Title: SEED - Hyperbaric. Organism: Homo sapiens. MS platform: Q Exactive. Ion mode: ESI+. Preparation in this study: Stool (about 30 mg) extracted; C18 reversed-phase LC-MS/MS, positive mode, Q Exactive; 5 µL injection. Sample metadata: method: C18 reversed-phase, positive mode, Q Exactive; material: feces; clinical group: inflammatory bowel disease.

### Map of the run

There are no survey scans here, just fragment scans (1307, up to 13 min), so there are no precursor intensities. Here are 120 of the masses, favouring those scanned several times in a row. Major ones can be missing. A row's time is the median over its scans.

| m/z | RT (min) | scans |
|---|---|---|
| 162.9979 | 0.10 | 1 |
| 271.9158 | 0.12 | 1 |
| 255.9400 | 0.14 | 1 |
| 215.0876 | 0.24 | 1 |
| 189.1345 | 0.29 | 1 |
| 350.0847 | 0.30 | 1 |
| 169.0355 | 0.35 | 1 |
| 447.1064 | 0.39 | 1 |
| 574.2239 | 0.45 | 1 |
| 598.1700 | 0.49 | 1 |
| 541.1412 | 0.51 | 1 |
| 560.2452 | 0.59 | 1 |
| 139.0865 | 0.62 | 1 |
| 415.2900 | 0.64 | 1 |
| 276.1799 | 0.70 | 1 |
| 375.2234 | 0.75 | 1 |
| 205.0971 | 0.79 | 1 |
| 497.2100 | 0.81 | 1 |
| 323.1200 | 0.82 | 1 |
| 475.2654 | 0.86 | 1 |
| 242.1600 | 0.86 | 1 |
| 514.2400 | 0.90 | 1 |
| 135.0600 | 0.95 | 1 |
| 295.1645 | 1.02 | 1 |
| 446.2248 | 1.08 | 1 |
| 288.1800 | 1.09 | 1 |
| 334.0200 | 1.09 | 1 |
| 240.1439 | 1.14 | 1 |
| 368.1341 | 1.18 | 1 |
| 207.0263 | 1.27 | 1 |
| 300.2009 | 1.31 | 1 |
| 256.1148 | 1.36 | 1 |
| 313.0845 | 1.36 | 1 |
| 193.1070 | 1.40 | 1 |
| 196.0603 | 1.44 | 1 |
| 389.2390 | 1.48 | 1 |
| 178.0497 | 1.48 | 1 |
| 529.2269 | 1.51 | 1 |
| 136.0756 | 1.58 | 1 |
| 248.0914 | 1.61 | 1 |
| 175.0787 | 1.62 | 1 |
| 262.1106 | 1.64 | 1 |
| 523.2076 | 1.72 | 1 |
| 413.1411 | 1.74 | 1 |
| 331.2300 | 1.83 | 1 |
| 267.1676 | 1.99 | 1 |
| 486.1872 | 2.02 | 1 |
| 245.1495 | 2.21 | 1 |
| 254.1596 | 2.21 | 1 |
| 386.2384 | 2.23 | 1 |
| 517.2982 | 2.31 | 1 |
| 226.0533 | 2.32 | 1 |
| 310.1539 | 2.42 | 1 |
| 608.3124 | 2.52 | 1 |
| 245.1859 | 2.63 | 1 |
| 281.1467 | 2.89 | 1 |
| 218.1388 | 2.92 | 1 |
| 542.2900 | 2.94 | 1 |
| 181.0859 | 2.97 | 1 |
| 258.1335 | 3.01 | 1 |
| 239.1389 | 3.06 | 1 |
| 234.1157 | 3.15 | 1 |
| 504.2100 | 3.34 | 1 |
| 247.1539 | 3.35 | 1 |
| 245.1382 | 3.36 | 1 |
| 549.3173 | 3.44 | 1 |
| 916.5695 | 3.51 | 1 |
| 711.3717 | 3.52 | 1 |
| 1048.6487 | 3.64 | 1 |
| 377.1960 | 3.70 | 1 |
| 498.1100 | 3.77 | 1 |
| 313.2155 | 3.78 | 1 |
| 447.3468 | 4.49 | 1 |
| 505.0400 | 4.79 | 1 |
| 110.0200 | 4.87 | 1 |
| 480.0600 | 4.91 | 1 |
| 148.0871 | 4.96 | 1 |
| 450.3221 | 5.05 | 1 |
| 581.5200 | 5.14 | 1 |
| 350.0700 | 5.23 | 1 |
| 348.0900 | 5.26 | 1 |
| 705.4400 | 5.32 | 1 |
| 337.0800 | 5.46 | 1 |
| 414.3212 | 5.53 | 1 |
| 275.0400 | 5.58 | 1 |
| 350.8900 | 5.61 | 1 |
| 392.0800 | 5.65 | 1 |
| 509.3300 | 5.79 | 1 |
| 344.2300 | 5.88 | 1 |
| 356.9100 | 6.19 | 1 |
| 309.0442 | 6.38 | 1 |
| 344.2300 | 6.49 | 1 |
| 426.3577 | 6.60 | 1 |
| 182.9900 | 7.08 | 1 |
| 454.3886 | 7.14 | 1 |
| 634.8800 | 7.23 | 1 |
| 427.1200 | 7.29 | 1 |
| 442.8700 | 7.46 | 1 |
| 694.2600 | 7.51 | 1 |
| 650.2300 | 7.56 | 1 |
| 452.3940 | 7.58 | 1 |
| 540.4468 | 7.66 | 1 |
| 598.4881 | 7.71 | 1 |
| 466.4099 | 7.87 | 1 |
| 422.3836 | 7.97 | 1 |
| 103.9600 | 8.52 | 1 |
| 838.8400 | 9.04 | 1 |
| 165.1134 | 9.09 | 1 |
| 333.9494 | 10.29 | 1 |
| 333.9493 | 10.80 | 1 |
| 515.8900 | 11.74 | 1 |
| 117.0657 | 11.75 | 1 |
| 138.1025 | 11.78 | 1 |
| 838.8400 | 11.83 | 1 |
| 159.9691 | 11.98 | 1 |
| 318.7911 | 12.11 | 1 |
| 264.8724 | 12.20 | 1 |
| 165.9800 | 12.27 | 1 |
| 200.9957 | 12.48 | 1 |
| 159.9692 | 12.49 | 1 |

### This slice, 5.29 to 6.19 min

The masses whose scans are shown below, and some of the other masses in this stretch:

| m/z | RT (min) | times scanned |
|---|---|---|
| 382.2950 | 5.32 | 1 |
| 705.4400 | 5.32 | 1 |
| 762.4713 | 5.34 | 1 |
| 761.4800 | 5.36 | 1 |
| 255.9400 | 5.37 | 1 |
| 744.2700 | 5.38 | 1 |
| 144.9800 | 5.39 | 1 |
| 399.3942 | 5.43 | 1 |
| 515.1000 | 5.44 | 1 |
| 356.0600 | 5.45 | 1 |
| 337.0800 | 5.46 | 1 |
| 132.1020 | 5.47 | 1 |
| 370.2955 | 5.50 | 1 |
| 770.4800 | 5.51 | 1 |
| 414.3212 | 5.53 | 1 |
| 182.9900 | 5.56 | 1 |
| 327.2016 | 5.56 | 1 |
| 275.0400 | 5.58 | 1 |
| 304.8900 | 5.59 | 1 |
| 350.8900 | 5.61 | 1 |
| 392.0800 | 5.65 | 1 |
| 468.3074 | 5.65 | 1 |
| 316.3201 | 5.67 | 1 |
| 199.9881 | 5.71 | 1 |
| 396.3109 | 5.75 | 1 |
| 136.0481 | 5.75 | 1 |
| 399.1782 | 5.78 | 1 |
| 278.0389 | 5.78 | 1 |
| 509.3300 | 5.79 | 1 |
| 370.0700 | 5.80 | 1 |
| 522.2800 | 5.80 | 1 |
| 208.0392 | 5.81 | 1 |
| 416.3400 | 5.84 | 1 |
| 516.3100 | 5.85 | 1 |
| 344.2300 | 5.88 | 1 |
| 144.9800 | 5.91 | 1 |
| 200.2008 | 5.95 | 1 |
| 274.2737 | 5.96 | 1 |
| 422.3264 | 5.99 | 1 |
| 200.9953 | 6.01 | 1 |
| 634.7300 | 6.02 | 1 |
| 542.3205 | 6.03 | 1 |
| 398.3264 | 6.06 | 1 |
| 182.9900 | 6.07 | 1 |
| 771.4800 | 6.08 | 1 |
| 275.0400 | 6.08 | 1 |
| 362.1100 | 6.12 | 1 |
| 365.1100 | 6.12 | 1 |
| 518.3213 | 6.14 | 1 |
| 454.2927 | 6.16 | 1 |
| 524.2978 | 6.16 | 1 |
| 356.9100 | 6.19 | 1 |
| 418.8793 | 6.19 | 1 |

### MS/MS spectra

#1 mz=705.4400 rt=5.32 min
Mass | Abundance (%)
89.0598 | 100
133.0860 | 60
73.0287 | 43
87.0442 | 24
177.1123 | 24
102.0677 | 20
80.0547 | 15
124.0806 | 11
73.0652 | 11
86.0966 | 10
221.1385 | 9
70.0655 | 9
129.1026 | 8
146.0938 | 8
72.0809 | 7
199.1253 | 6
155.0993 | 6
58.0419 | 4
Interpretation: Low-mass fragments fit 133.0860 C6H13O3+, 129.1026 C6H13N2O+, 89.0598 C4H9O2+, 87.0442 C4H7O2+, 86.0966 C5H12N+, 73.0652 C4H9O+, 73.0287 C3H5O2+, 72.0809 C4H10N+, 70.0655 C4H8N+. Commonly read as 133.0860 (polyethylene glycol unit), 89.0598 (polyethylene glycol unit), though other structures fit.

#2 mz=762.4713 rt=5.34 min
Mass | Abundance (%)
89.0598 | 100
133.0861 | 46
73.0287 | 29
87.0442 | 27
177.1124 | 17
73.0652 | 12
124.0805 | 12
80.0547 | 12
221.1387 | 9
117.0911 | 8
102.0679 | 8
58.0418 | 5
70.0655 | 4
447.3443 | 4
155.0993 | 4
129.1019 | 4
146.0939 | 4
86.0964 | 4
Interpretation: Low-mass fragments fit 133.0861 C6H13O3+, 117.0911 C6H13O2+, 89.0598 C4H9O2+, 87.0442 C4H7O2+, 73.0652 C4H9O+, 73.0287 C3H5O2+. Commonly read as 133.0861 (polyethylene glycol unit), 89.0598 (polyethylene glycol unit), though other structures fit.

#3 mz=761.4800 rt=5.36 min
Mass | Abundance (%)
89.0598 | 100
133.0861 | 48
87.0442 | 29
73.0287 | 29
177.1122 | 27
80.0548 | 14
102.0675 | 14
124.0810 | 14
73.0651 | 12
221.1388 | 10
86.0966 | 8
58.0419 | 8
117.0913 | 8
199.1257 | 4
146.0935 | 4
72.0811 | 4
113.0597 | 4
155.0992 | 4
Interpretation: Low-mass fragments fit 133.0861 C6H13O3+, 117.0913 C6H13O2+, 89.0598 C4H9O2+, 87.0442 C4H7O2+, 86.0966 C5H12N+, 73.0651 C4H9O+, 73.0287 C3H5O2+. Commonly read as 133.0861 (polyethylene glycol unit), 89.0598 (polyethylene glycol unit), though other structures fit.

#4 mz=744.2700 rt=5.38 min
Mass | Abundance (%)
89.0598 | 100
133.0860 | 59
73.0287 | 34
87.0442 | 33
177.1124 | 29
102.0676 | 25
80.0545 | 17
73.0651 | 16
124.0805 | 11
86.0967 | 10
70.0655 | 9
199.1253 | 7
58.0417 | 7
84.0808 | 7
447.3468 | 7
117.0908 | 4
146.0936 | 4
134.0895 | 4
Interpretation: Tentative composition C33H46NO18+.
Peak formulas, by exact mass:
- 70.0655 C4H8N+
- 73.0287 C3H5O2+
- 73.0651 C4H9O+
- 84.0808 C5H10N+
- 86.0967 C5H12N+
- 87.0442 C4H7O2+
- 89.0598 C4H9O2+
- 117.0908 C6H13O2+
- 133.0860 C6H13O3+
- 177.1124 C8H17O4+

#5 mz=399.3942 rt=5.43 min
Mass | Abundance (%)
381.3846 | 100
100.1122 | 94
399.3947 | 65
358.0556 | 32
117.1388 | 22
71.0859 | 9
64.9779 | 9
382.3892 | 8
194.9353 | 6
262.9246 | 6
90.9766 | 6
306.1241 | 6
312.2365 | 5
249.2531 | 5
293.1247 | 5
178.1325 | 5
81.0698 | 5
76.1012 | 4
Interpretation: Tentative composition C24H51N2O2+. The call may need more than this one scan.
Structure candidates for C24H50N2O2 [M+H]+, most likely first:
- N-(6-aminohexyl)-12-hydroxyoctadecanamide, CCCCCCC(O)CCCCCCCCCCC(=O)NCCCCCCN (23%)
- something else (77%)
Peak formulas, by exact mass:
- 71.0859 C5H11+
- 81.0698 C6H9+
- 100.1122 C6H14N+
- 117.1388 C6H17N2+
- 381.3846 C24H49N2O+ (H2O lost)
- 399.3947 C24H51N2O2+ (precursor)

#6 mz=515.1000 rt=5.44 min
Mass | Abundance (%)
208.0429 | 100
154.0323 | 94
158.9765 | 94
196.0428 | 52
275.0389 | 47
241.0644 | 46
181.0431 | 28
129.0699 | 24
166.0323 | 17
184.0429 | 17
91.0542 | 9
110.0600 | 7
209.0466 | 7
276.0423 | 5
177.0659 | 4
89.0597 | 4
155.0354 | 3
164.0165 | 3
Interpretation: Low-mass fragments fit 129.0699 C10H9+, 110.0600 C6H8NO+, 91.0542 C7H7+.

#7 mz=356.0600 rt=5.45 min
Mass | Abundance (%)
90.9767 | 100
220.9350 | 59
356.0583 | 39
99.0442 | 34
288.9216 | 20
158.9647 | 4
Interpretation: Likely inorganic or metal-containing ion.

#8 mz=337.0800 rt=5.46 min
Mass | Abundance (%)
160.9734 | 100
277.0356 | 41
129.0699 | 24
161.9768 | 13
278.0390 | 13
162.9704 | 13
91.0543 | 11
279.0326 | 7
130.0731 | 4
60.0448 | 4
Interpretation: Low-mass fragments fit 129.0699 C10H9+, 91.0543 C7H7+.

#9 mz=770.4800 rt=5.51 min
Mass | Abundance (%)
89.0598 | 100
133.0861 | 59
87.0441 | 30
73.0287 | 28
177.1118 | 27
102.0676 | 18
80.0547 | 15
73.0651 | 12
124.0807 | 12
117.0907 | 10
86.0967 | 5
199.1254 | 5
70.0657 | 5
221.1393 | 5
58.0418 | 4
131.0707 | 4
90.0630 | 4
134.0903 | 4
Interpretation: Low-mass fragments fit 133.0861 C6H13O3+, 89.0598 C4H9O2+, 87.0441 C4H7O2+, 86.0967 C5H12N+, 73.0651 C4H9O+, 73.0287 C3H5O2+. Commonly read as 133.0861 (polyethylene glycol unit), 89.0598 (polyethylene glycol unit), though other structures fit.

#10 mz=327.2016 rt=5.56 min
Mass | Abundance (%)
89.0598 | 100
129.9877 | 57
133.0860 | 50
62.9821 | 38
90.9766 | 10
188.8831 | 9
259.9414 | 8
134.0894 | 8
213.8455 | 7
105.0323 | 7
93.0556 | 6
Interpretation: [M+H]+ of C14H30O8; best candidate, uncertain: heptaethylene glycol, OCCOCCOCCOCCOCCOCCOCCO. Class: Organooxygen compounds.
Structure candidates for C14H30O8 [M+H]+, most likely first:
- heptaethylene glycol, OCCOCCOCCOCCOCCOCCOCCO (64%)
- something else (36%)
Peak formulas, by exact mass:
- 89.0598 C4H9O2+
- 93.0556 C3H9O3+
- 133.0860 C6H13O3+

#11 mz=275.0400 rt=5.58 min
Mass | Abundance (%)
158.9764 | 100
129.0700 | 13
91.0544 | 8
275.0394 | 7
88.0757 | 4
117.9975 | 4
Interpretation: Tentative composition C16H13Cl2+.
Peak formulas, by exact mass:
- 91.0544 C7H7+
- 129.0700 C10H9+
- 158.9764 C7H5Cl2+
- 275.0394 C16H13Cl2+ (precursor)

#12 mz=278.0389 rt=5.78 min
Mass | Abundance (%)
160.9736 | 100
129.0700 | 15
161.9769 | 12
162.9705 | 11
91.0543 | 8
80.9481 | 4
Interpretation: Likely inorganic or metal-containing ion.

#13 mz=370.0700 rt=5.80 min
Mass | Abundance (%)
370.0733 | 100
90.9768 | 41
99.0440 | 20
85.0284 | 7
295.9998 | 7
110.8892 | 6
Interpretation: Ranked ion formulas (unconfirmed): C15H17FN3O3S2+ 0.87. The first would be C15H16FN3O3S2 as [M+H]+. Assuming C15H17FN3O3S2+: assigned ions: 99.0440 C5H7O2+, 85.0284 C4H5O2+.

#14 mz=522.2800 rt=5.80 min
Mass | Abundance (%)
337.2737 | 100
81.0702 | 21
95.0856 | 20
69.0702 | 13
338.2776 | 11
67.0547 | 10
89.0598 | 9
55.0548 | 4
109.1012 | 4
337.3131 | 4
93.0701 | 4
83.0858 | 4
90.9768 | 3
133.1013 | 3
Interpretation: The ion is C24H45NO9P+. Class: Glycerophospholipids.
Peak formulas, by exact mass:
- 55.0548 C4H7+
- 67.0547 C5H7+
- 69.0702 C5H9+
- 81.0702 C6H9+
- 89.0598 C4H9O2+
- 95.0856 C7H11+
- 337.2737 C21H37O3+

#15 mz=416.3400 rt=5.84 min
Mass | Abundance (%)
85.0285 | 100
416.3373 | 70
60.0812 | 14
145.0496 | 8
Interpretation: Low-mass fragments fit 85.0285 C4H5O2+, 60.0812 C3H10N+. Commonly read as 85.0285 (the acylcarnitine marker), though other structures fit.

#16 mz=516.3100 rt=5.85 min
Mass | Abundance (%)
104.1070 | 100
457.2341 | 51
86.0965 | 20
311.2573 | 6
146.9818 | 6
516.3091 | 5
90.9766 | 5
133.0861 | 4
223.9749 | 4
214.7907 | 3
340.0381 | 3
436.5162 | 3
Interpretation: Low-mass fragments fit 104.1070 C5H14NO+, 86.0965 C5H12N+. Commonly read as 104.1070 (choline), 86.0965 (leucine or isoleucine immonium), though other structures fit.

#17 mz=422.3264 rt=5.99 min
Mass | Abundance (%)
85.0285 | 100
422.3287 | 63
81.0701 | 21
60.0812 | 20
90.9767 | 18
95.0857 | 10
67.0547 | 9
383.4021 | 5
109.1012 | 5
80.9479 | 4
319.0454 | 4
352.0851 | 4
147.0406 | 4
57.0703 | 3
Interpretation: The ion is C25H44NO4+. Class: Fatty Acyls.
Peak formulas, by exact mass:
- 60.0812 C3H10N+
- 67.0547 C5H7+
- 81.0701 C6H9+
- 85.0285 C4H5O2+
- 95.0857 C7H11+
- 109.1012 C8H13+
- 422.3287 C25H44NO4+ (precursor)

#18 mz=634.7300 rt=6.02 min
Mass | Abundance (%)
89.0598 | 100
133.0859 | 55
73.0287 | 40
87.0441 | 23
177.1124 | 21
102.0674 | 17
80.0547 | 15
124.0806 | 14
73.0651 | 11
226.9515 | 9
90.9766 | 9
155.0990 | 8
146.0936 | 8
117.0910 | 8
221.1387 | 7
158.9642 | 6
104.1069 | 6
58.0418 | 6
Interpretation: Low-mass fragments fit 133.0859 C6H13O3+, 117.0910 C6H13O2+, 104.1069 C5H14NO+, 89.0598 C4H9O2+, 87.0441 C4H7O2+, 73.0651 C4H9O+, 73.0287 C3H5O2+. Commonly read as 133.0859 (polyethylene glycol unit), 89.0598 (polyethylene glycol unit), though other structures fit.

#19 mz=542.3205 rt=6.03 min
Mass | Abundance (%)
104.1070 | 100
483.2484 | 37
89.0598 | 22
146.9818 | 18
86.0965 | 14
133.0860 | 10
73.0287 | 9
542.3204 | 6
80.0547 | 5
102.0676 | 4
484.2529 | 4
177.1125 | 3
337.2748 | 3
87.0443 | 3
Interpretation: Ion C26H50NNaO7P+, likely [M+Na]+ of C26H50NO7P; structure open. Class: Glycerophospholipids.
Peak formulas, by exact mass:
- 73.0287 C3H5O2+
- 86.0965 C5H12N+
- 104.1070 C5H14NO+
- 146.9818 C2H5NaO4P+
- 483.2484 C23H41NaO7P+ (C3H9N lost)
- 542.3204 C26H50NNaO7P+ (precursor)

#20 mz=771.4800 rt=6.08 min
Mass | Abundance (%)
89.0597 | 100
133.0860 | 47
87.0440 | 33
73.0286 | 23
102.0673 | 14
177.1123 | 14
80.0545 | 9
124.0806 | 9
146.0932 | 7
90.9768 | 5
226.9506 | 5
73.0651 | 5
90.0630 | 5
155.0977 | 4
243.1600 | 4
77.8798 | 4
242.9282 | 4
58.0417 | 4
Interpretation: Low-mass fragments fit 133.0860 C6H13O3+, 89.0597 C4H9O2+, 87.0440 C4H7O2+, 73.0286 C3H5O2+. Commonly read as 133.0860 (polyethylene glycol unit), 89.0597 (polyethylene glycol unit), though other structures fit.

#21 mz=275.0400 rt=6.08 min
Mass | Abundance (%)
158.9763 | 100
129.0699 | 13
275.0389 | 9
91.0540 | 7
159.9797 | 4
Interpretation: Tentative composition C16H13Cl2+.
Peak formulas, by exact mass:
- 91.0540 C7H7+
- 129.0699 C10H9+
- 158.9763 C7H5Cl2+
- 275.0389 C16H13Cl2+ (precursor)

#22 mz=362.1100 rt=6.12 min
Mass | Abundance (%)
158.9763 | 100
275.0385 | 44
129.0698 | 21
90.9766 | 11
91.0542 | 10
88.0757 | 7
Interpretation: Low-mass fragments fit 129.0698 C10H9+, 91.0542 C7H7+, 88.0757 C4H10NO+.

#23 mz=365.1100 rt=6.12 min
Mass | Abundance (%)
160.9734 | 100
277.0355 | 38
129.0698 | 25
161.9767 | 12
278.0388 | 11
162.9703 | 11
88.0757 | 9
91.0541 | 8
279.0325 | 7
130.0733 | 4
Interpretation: Low-mass fragments fit 129.0698 C10H9+, 91.0541 C7H7+, 88.0757 C4H10NO+.

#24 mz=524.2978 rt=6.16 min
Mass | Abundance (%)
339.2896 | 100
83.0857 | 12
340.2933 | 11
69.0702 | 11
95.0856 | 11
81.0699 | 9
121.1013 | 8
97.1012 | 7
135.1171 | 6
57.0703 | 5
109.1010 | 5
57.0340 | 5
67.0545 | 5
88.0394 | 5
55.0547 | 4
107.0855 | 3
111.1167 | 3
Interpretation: The ion is C24H47NO9P+. Class: Glycerophospholipids.
Peak formulas, by exact mass:
- 57.0340 C3H5O+
- 57.0703 C4H9+
- 67.0545 C5H7+
- 69.0702 C5H9+
- 81.0699 C6H9+
- 83.0857 C6H11+
- 88.0394 C3H6NO2+
- 95.0856 C7H11+
- 97.1012 C7H13+
- 109.1010 C8H13+
- 121.1013 C9H13+
- 135.1171 C10H15+
- 339.2896 C21H39O3+

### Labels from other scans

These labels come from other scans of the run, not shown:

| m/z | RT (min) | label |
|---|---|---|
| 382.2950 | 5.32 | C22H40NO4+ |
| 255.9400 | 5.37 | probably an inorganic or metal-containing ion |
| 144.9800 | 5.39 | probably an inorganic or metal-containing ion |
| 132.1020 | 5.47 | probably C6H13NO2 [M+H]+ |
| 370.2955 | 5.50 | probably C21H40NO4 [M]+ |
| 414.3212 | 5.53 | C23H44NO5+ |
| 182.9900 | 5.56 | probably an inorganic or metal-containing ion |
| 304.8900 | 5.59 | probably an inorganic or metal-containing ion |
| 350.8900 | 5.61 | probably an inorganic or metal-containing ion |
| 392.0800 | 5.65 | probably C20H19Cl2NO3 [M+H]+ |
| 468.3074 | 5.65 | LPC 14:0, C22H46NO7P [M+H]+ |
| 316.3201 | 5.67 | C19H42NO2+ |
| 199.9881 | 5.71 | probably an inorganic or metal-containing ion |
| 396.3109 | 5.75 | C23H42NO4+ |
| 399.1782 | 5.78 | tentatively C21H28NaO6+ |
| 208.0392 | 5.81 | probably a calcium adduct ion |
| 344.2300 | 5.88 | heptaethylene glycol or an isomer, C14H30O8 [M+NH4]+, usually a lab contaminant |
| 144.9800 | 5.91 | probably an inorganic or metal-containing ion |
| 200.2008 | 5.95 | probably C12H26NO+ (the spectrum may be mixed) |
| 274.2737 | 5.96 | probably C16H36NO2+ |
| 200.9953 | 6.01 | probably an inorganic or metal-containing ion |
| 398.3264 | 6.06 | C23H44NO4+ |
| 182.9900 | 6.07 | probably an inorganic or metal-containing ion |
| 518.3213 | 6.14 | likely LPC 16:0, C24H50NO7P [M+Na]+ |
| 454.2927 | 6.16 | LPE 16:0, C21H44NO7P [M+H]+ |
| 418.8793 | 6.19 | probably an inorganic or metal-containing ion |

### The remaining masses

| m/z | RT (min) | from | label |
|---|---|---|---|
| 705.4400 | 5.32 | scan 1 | no label |
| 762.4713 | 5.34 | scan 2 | no label |
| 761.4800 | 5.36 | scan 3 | no label |
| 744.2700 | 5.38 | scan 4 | tentatively C33H46NO18+ |
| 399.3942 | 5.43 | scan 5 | tentatively C24H51N2O2+ |
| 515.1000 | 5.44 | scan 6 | no label |
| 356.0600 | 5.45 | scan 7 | probably an inorganic or metal-containing ion |
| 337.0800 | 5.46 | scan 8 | no label |
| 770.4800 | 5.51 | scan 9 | no label |
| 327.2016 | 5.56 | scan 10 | tentatively heptaethylene glycol, C14H30O8 [M+H]+, usually a lab contaminant |
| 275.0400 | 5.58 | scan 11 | tentatively C16H13Cl2+ |
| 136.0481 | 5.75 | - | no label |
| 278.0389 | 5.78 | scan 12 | probably an inorganic or metal-containing ion |
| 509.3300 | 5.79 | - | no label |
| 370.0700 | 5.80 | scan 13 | no label |
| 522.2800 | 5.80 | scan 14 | C24H45NO9P+ |
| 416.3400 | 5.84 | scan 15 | no label |
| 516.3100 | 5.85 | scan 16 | no label |
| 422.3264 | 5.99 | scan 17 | C25H44NO4+ |
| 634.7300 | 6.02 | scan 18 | no label |
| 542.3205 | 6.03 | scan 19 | probably C26H50NO7P [M+Na]+ |
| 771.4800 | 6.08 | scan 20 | no label |
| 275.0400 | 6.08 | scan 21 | tentatively C16H13Cl2+ |
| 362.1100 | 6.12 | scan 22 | no label |
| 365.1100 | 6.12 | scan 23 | no label |
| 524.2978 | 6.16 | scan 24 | C24H47NO9P+ |
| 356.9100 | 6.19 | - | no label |